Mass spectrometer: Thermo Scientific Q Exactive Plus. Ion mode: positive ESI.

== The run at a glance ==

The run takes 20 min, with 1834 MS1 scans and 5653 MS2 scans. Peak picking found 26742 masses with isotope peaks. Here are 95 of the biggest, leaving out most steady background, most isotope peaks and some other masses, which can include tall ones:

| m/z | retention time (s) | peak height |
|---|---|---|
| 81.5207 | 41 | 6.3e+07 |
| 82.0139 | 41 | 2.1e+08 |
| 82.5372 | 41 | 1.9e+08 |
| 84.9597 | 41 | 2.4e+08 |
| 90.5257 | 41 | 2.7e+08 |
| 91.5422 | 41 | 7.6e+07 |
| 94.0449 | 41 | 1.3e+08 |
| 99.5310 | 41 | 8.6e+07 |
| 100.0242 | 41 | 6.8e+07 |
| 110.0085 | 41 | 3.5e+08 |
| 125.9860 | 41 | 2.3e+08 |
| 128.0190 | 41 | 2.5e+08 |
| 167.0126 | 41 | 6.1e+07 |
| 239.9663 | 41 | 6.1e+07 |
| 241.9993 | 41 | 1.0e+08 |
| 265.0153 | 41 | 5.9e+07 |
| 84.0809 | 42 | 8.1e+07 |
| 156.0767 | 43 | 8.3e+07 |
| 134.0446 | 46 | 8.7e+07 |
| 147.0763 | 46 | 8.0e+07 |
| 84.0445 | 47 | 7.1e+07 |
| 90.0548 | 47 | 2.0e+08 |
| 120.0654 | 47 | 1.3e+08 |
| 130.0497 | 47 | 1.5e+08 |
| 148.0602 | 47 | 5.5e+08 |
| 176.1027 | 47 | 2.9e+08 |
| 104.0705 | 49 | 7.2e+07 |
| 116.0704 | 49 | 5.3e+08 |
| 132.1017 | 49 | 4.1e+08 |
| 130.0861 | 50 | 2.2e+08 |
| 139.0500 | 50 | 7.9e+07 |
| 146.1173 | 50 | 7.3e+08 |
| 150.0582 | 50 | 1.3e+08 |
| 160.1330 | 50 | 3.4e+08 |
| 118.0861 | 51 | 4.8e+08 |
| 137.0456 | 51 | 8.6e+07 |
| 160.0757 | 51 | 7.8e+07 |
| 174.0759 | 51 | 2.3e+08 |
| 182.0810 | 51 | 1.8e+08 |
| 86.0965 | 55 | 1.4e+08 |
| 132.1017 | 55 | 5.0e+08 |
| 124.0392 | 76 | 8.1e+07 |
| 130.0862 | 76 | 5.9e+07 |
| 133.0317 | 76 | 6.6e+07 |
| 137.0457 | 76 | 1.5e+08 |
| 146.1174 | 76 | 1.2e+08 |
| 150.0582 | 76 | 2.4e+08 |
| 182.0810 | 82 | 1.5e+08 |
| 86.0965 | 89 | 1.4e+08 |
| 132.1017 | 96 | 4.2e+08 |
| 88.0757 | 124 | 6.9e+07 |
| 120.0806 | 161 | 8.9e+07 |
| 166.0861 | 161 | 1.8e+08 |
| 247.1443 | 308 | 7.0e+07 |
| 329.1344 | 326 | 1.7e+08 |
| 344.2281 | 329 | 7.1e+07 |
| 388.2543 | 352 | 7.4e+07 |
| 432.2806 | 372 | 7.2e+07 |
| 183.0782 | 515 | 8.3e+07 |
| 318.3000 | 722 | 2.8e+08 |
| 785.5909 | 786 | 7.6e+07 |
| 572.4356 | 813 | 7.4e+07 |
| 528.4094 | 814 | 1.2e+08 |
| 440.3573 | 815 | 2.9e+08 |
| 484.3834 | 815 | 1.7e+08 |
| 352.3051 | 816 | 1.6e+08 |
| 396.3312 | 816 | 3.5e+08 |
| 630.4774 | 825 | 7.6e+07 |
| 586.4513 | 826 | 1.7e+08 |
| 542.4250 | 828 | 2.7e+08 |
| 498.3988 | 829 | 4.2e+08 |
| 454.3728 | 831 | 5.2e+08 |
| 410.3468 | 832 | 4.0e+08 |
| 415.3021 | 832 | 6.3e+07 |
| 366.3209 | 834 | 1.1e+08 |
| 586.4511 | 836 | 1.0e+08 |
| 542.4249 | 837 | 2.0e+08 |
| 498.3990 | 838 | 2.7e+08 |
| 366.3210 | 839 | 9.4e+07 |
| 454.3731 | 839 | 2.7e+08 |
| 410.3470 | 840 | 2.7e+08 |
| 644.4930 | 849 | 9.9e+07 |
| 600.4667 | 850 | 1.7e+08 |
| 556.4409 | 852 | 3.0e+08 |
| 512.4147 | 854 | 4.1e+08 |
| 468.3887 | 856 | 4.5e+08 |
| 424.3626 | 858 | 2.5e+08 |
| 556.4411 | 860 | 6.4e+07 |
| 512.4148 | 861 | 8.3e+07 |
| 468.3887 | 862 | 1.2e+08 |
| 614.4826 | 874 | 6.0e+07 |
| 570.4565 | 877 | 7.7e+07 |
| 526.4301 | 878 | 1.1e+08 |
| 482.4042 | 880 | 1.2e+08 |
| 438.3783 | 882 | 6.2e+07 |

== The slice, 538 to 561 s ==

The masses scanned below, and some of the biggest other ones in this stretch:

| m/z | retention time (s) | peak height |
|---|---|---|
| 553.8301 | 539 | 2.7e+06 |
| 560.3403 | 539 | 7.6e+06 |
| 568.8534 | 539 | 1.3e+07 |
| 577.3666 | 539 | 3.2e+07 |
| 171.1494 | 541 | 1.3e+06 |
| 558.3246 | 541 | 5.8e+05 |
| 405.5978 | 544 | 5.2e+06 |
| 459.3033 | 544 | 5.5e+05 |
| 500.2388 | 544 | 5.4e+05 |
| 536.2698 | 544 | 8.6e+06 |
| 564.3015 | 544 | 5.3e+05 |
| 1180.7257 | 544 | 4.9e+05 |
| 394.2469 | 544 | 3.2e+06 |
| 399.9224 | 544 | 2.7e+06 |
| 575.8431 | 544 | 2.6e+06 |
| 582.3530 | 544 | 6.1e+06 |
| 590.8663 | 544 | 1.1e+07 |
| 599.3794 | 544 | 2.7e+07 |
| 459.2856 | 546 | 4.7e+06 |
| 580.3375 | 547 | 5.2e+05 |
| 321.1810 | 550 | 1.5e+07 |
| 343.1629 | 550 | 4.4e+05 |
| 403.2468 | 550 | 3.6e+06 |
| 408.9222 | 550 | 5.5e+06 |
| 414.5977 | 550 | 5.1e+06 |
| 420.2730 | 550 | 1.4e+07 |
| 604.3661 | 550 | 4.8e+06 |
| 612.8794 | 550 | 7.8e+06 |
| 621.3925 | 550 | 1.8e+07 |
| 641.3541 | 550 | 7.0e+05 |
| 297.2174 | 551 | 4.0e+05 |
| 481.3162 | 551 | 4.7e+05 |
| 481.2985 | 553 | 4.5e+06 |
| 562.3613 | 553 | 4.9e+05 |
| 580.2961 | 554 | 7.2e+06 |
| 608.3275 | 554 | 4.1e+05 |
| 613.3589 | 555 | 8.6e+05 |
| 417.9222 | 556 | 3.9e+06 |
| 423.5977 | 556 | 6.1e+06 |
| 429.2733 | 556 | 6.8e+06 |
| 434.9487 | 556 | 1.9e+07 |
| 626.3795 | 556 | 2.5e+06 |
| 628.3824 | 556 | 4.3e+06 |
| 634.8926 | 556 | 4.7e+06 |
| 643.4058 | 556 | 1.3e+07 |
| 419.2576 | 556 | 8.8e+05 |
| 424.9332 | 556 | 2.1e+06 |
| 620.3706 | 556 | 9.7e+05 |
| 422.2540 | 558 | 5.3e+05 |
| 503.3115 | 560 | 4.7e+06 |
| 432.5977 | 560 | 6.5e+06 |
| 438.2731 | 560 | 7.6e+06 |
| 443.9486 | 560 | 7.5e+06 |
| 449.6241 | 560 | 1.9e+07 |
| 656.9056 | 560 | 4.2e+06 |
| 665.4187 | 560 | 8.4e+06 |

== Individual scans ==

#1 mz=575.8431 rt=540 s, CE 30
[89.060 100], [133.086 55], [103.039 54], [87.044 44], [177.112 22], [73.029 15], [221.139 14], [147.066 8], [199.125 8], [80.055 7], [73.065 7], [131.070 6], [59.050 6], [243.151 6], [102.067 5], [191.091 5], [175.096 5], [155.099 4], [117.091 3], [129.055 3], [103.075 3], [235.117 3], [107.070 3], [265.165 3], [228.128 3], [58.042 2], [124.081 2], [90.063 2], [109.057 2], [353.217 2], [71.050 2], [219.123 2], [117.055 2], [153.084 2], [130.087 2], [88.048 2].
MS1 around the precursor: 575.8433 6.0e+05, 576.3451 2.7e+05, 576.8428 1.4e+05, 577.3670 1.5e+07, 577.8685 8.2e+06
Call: Small ions: 131.070 C6H11O3+, 103.039 C4H7O3+, 89.060 C4H9O2+, 87.044 C4H7O2+, 73.065 C4H9O+, 73.029 C3H5O2+, 59.050 C3H7O+. Commonly read as 89.060 (polyethylene glycol unit), though other structures fit. Formula: undetermined. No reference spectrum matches.

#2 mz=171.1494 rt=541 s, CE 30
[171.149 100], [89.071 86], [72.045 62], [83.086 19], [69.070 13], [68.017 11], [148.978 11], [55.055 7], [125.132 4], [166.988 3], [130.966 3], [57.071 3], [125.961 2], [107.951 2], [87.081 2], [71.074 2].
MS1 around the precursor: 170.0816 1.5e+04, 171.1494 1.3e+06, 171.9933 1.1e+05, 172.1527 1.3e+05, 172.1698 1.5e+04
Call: Likely formula C9H18N2O ([M+H]+, ion C9H19N2O+). (p = 0.88).
Peak formulas, by exact mass:
  171.149 = precursor
  89.071 = C3H9N2O+
  83.086 = C6H11+
  72.045 = C3H6NO+
  69.070 = C5H9+
  55.055 = C4H7+
Structure candidates for C9H18N2O [M+H]+, most likely first:
  3-Cyclohexyl-1,1-dimethylurea, CN(C)C(=O)NC1CCCCC1: 0.27
  not listed: 0.73

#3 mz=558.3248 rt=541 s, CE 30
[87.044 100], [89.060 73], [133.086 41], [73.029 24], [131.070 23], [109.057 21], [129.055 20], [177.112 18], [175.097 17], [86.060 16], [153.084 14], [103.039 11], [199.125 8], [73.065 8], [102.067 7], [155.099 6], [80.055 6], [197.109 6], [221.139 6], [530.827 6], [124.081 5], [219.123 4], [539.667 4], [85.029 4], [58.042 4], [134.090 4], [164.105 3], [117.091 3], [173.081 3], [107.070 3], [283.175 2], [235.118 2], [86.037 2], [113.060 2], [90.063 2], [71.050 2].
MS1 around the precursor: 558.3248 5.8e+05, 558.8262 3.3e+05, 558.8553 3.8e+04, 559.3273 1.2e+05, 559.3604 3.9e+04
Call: Small ions: 131.070 C6H11O3+, 129.055 C6H9O3+, 103.039 C4H7O3+, 89.060 C4H9O2+, 87.044 C4H7O2+, 86.060 C4H8NO+, 73.065 C4H9O+, 73.029 C3H5O2+. Commonly read as 89.060 (polyethylene glycol unit), though other structures fit. Formula: undetermined. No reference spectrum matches.

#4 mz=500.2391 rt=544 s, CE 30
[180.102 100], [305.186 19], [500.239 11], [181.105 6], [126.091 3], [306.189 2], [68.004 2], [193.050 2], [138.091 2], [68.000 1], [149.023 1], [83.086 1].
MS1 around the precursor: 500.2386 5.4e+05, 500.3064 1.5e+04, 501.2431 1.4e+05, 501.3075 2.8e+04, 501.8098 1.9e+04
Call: Tentative formulas, best first: C26H34N3O7+ 0.51. If right, neutral C26H33N3O7, [M+H]+. Under C26H34N3O7+: assigned ions: 305.186 C17H25N2O3+, 180.102 C10H14NO2+. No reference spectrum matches.

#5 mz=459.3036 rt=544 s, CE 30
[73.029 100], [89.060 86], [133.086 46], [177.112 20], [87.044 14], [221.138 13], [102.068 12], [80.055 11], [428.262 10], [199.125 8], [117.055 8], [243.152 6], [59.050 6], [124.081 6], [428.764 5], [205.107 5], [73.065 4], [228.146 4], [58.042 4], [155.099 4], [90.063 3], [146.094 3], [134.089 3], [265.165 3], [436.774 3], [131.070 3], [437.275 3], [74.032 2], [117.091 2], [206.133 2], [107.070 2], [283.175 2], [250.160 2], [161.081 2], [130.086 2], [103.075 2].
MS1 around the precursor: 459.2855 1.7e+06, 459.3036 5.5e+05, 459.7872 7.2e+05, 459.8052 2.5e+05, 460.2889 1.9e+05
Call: Small ions: 117.055 C5H9O3+, 89.060 C4H9O2+, 87.044 C4H7O2+, 73.029 C3H5O2+, 59.050 C3H7O+. Commonly read as 89.060 (polyethylene glycol unit), though other structures fit. Formula: undetermined. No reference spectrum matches. The spectrum may be mixed.

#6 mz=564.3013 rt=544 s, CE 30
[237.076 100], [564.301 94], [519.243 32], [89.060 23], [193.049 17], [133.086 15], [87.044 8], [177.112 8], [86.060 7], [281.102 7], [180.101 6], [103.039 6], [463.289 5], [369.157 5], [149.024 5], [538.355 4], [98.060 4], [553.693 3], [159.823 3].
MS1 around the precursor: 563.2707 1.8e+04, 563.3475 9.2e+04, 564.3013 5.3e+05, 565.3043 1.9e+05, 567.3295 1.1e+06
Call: Best ion formula, uncertain: C26H46NO12+. (p = 0.82).
Peak formulas, by exact mass:
  564.301 = precursor
  519.243 = C24H39O12+
  463.289 = C23H43O9+
  281.102 = C14H17O6+
  237.076 = C12H13O5+
  193.049 = C10H9O4+
  180.101 = C10H14NO2+
  177.112 = C8H17O4+
  149.024 = C8H5O3+
  103.039 = C4H7O3+
  89.060 = C4H9O2+
  87.044 = C4H7O2+

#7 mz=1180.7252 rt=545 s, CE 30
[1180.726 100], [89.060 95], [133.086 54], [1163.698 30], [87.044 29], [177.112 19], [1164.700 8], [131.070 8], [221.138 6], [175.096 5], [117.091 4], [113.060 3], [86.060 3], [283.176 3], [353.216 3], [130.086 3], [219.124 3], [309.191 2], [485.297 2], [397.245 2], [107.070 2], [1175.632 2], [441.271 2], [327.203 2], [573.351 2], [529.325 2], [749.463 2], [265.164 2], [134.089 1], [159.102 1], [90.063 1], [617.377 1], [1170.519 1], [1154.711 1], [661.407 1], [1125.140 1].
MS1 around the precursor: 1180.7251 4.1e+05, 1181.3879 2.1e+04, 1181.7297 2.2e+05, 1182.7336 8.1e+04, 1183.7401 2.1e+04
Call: Tentatively OCCOCCOCCOCCOCCOCCOCCOCCOCCOCCOCCOCCOCCOCCOCCOCCOCCOCCOCCOCCOCCOCCOCCOCCOCCOCCO (C52H106O27, [M+NH4]+). (p = 0.53).
Peak formulas, by exact mass:
  1180.726 = precursor
  1163.698 = C52H107O27+
  221.138 = C10H21O5+
  177.112 = C8H17O4+
  175.096 = C8H15O4+
  131.070 = C6H11O3+
  117.091 = C6H13O2+
  89.060 = C4H9O2+
  87.044 = C4H7O2+
Structure candidates for C52H106O27 [M+NH4]+, most likely first:
  OCCOCCOCCOCCOCCOCCOCCOCCOCCOCCOCCOCCOCCOCCOCCOCCOCCOCCOCCOCCOCCOCCOCCOCCOCCOCCO: 0.53
  not listed: 0.47

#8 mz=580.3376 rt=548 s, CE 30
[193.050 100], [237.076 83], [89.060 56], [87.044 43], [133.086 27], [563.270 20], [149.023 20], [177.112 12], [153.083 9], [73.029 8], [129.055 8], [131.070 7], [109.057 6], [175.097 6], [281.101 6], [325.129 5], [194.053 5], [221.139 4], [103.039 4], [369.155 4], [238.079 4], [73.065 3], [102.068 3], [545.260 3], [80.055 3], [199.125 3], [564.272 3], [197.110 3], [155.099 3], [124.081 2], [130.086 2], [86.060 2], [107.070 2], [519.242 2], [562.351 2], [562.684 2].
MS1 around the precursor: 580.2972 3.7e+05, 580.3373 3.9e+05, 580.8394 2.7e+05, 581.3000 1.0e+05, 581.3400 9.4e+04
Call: Small ions: 131.070 C6H11O3+, 129.055 C6H9O3+, 89.060 C4H9O2+, 87.044 C4H7O2+, 73.029 C3H5O2+. Commonly read as 89.060 (polyethylene glycol unit), though other structures fit. Formula: undetermined. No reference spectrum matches. The spectrum may be mixed.

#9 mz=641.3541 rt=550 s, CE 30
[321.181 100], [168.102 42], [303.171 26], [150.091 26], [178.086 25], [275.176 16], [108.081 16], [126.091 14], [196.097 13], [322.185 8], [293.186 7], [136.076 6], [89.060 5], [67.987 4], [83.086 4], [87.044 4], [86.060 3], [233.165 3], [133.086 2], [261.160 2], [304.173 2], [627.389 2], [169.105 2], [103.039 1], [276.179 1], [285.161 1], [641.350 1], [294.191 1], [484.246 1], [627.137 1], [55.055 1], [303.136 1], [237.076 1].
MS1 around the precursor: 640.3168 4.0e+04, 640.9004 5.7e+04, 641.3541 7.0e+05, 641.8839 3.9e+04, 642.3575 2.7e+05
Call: Best ion formula, uncertain: C34H49N4O8+. Another ion of the same compound would help confirm this. (p = 0.54).
Peak formulas, by exact mass:
  641.350 = precursor
  321.181 = C17H25N2O4+
  303.171 = C17H23N2O3+
  293.186 = C16H25N2O3+
  275.176 = C16H23N2O2+
  196.097 = C10H14NO3+
  178.086 = C10H12NO2+
  168.102 = C9H14NO2+
  150.091 = C9H12NO+
  136.076 = C8H10NO+
  126.091 = C7H12NO+
  108.081 = C7H10N+
  83.086 = C6H11+

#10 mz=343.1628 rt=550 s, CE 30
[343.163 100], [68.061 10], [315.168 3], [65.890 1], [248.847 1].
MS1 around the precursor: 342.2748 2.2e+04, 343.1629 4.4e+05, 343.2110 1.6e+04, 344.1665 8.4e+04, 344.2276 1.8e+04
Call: The ion is C17H24N2NaO4+. Another ion of the same compound would help confirm this.

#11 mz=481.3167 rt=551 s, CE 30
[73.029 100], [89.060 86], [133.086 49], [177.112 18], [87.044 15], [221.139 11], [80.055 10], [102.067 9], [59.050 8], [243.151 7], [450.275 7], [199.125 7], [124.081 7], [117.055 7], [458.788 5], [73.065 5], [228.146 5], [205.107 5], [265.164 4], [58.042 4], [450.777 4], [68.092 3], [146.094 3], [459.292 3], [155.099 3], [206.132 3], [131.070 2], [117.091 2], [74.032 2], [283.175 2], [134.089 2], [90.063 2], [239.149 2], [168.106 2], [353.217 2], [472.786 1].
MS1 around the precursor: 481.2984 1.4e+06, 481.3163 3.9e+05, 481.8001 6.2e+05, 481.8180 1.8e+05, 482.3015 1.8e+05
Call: Small ions: 117.055 C5H9O3+, 89.060 C4H9O2+, 87.044 C4H7O2+, 73.065 C4H9O+, 73.029 C3H5O2+, 59.050 C3H7O+. Commonly read as 89.060 (polyethylene glycol unit), though other structures fit. Formula: undetermined. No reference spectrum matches. The spectrum may be mixed.

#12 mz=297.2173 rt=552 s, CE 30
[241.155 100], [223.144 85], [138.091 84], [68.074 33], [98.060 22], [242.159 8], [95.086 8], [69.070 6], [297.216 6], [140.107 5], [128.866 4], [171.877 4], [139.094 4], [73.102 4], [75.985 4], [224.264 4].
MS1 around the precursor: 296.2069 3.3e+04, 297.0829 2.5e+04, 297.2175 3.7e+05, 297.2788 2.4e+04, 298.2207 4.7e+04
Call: Best ion formula, uncertain: C16H29N2O3+. (p = 0.73).
Peak formulas, by exact mass:
  297.216 = precursor
  241.155 = C12H21N2O3+
  223.144 = C12H19N2O2+
  140.107 = C8H14NO+
  138.091 = C8H12NO+
  98.060 = C5H8NO+
  95.086 = C7H11+
  69.070 = C5H9+

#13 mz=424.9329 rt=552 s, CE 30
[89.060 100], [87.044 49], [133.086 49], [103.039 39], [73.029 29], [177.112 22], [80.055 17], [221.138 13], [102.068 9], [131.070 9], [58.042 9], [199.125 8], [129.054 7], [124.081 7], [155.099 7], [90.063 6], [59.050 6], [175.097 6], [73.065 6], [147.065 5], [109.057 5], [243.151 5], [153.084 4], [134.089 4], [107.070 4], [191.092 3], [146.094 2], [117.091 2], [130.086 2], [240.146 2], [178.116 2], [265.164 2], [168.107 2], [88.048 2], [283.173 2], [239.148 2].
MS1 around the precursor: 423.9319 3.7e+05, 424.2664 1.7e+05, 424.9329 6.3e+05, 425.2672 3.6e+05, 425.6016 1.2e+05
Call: Small ions: 131.070 C6H11O3+, 103.039 C4H7O3+, 89.060 C4H9O2+, 87.044 C4H7O2+, 73.065 C4H9O+, 73.029 C3H5O2+, 59.050 C3H7O+. Commonly read as 89.060 (polyethylene glycol unit), though other structures fit. Formula: undetermined. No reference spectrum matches. The spectrum may be mixed.

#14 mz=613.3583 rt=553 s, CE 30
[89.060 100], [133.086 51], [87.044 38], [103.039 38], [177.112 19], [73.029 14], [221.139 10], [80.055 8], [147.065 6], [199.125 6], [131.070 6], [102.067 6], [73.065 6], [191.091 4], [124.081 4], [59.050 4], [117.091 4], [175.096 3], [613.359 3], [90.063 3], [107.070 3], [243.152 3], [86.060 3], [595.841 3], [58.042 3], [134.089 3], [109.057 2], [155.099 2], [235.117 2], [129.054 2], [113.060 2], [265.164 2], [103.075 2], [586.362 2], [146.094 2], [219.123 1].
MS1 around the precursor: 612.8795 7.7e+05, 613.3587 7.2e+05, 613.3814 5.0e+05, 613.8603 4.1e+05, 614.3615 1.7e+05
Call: Tentative formulas, best first: C32H53O11+ 0.72. Under C32H53O11+: fragments: 221.139 C10H21O5+, 191.091 C8H15O5+, 177.112 C8H17O4+, 147.065 C6H11O4+, 131.070 C6H11O3+, 103.039 C4H7O3+, 89.060 C4H9O2+, 87.044 C4H7O2+, 73.065 C4H9O+, 73.029 C3H5O2+. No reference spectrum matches. The spectrum may be mixed.

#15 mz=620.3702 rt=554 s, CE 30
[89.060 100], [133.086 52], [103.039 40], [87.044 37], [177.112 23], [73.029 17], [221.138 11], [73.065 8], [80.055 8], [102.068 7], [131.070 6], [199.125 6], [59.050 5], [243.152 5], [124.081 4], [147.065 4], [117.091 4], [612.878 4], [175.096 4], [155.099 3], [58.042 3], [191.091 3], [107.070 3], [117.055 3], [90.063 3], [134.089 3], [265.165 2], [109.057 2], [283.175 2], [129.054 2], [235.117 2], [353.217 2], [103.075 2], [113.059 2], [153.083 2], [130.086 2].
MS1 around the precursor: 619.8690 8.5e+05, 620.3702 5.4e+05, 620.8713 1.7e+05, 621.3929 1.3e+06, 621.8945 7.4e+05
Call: Tentative formulas, best first: C34H55NO7P+ 0.50. If right, neutral C34H54NO7P, [M+H]+. Under C34H55NO7P+: fragments: 147.065 C6H11O4+, 131.070 C6H11O3+, 103.039 C4H7O3+, 87.044 C4H7O2+, 73.065 C4H9O+, 73.029 C3H5O2+, 59.050 C3H7O+. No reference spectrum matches. The spectrum may be mixed.

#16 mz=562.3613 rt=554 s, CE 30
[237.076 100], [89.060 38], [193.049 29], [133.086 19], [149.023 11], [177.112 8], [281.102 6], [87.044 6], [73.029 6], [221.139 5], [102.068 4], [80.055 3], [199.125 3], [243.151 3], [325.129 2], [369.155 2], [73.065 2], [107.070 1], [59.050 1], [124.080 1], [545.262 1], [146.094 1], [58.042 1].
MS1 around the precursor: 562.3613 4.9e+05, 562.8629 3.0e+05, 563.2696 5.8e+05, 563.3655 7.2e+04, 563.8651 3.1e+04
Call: Small ions: 89.060 C4H9O2+, 87.044 C4H7O2+, 73.029 C3H5O2+. Commonly read as 89.060 (polyethylene glycol unit), though other structures fit. Formula: undetermined. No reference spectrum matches.

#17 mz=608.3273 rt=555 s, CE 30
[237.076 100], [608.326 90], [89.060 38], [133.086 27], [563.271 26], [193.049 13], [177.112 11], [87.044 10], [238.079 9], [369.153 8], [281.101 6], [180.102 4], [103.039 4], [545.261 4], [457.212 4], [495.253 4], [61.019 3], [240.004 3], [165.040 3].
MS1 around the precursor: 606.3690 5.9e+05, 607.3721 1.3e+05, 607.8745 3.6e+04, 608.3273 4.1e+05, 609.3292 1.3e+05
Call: Likely formula C28H46O13 ([M+NH4]+, ion C28H50NO13+). (p = 0.88). Likely class: Benzene and substituted derivatives.
Peak formulas, by exact mass:
  608.326 = precursor
  563.271 = C26H43O13+
  545.261 = C26H41O12+
  281.101 = C14H17O6+
  237.076 = C12H13O5+
  193.049 = C10H9O4+
  180.102 = C10H14NO2+
  177.112 = C8H17O4+
  103.039 = C4H7O3+
  89.060 = C4H9O2+
  87.044 = C4H7O2+

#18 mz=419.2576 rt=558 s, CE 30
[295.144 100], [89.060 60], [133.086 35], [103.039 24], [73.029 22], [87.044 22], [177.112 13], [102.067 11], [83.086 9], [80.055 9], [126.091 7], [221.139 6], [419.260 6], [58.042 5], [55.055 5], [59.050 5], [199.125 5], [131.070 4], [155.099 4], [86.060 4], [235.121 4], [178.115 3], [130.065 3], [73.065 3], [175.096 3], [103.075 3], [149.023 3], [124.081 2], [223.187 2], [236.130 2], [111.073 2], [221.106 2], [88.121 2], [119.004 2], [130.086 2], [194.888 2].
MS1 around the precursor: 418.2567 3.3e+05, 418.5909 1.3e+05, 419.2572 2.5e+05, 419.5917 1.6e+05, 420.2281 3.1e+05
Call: Small ions: 126.091 C7H12NO+, 103.039 C4H7O3+, 89.060 C4H9O2+, 87.044 C4H7O2+, 83.086 C6H11+, 73.029 C3H5O2+, 55.055 C4H7+. Commonly read as 89.060 (polyethylene glycol unit), though other structures fit. Formula: undetermined. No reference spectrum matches. The spectrum may be mixed.

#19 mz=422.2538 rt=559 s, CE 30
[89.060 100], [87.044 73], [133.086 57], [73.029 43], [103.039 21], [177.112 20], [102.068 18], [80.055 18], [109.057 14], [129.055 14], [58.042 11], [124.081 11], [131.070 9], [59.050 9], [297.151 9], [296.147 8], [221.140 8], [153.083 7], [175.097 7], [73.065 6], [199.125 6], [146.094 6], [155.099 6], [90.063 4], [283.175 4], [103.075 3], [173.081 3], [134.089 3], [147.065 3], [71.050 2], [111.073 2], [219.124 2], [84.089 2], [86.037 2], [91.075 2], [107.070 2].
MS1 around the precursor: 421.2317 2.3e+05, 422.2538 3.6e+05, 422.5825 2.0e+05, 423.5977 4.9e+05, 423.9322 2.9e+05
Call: Small ions: 131.070 C6H11O3+, 129.055 C6H9O3+, 103.039 C4H7O3+, 89.060 C4H9O2+, 87.044 C4H7O2+, 73.065 C4H9O+, 73.029 C3H5O2+, 59.050 C3H7O+. Commonly read as 89.060 (polyethylene glycol unit), though other structures fit. Formula: undetermined. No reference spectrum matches. The spectrum may be mixed.

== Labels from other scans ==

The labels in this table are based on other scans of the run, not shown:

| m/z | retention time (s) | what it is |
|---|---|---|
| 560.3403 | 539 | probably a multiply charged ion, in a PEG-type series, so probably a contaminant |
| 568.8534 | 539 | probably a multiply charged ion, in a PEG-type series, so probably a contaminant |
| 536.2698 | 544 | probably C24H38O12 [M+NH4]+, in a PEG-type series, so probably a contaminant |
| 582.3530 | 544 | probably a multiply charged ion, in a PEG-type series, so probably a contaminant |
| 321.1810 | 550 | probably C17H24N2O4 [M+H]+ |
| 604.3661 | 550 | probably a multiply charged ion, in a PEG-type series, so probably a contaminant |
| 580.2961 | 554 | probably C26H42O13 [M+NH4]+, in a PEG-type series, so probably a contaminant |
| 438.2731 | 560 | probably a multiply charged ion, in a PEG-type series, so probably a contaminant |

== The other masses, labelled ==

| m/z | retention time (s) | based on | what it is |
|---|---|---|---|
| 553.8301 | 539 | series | likely a PEG-type polymer or detergent, in a series with steps of C2H4O |
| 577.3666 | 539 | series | likely a PEG-type polymer or detergent, in a series with steps of C2H4O |
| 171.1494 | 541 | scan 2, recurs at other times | probably C9H18N2O [M+H]+ (perhaps background, or a peak's tail) |
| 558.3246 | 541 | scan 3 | unknown |
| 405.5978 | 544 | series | likely a PEG-type polymer or detergent, in a series with steps of C2H4O |
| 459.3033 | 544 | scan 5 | unknown |
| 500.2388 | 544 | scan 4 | unknown |
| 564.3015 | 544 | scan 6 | tentatively C26H46NO12+ |
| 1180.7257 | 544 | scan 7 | tentatively OCCOCCOCCOCCOCCOCCOCCOCCOCCOCCOCCOCCOCCOCCOCCOCCOCCOCCOCCOCCOCCOCCOCCOCCOCCOCCO, C52H106O27 [M+NH4]+, usually a lab contaminant |
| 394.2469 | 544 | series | likely a PEG-type polymer or detergent, in a series with steps of C2H4O |
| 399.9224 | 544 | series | likely a PEG-type polymer or detergent, in a series with steps of C2H4O |
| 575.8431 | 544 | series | likely a PEG-type polymer or detergent, in a series with steps of C2H4O |
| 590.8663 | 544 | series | likely a PEG-type polymer or detergent, in a series with steps of C2H4O |
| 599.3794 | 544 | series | likely a PEG-type polymer or detergent, in a series with steps of C2H4O |
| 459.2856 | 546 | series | likely a PEG-type polymer or detergent, in a series with steps of C2H4O |
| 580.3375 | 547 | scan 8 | unknown |
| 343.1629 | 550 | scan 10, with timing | probably [M+Na]+ of the molecule that gives 321.1810 (C17H24N2O4) |
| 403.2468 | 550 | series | likely a PEG-type polymer or detergent, in a series with steps of C2H4O |
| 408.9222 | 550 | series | likely a PEG-type polymer or detergent, in a series with steps of C2H4O |
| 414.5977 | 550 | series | likely a PEG-type polymer or detergent, in a series with steps of C2H4O |
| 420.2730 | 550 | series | likely a PEG-type polymer or detergent, in a series with steps of C2H4O |
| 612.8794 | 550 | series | likely a PEG-type polymer or detergent, in a series with steps of C2H4O |
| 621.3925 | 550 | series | likely a PEG-type polymer or detergent, in a series with steps of C2H4O |
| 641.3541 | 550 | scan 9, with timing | probably [2M+H]+ of the molecule that gives 321.1810 (C17H24N2O4) |
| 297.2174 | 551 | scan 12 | tentatively C16H29N2O3+ |
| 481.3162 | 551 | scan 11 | unknown |
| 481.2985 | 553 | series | likely a PEG-type polymer or detergent, in a series with steps of C2H4O |
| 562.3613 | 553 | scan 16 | unknown |
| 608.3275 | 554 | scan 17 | probably C28H46O13 [M+NH4]+ |
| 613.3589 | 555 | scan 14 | unknown |
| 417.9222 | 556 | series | likely a PEG-type polymer or detergent, in a series with steps of C2H4O |
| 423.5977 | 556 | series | likely a PEG-type polymer or detergent, in a series with steps of C2H4O |
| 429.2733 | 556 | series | likely a PEG-type polymer or detergent, in a series with steps of C2H4O |
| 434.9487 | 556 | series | likely a PEG-type polymer or detergent, in a series with steps of C2H4O |
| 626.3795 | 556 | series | likely a PEG-type polymer or detergent, in a series with steps of C2H4O |
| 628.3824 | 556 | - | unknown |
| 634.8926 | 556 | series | likely a PEG-type polymer or detergent, in a series with steps of C2H4O |
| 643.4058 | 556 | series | likely a PEG-type polymer or detergent, in a series with steps of C2H4O |
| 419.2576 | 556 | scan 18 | unknown |
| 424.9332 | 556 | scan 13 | unknown |
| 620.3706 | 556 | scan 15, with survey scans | probably an isotope peak of 619.8693 |
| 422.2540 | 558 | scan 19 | unknown |
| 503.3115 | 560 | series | likely a PEG-type polymer or detergent, in a series with steps of C2H4O |
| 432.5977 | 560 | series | likely a PEG-type polymer or detergent, in a series with steps of C2H4O |
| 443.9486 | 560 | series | likely a PEG-type polymer or detergent, in a series with steps of C2H4O |
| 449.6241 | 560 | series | likely a PEG-type polymer or detergent, in a series with steps of C2H4O |
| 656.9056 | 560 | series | likely a PEG-type polymer or detergent, in a series with steps of C2H4O |
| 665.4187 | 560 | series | likely a PEG-type polymer or detergent, in a series with steps of C2H4O |

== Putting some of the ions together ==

- At 550 s, 3 masses probably come from one molecule, C17H24N2O4: 321.1810 [M+H]+, 343.1629 [M+Na]+ and 641.3541 [2M+H]+.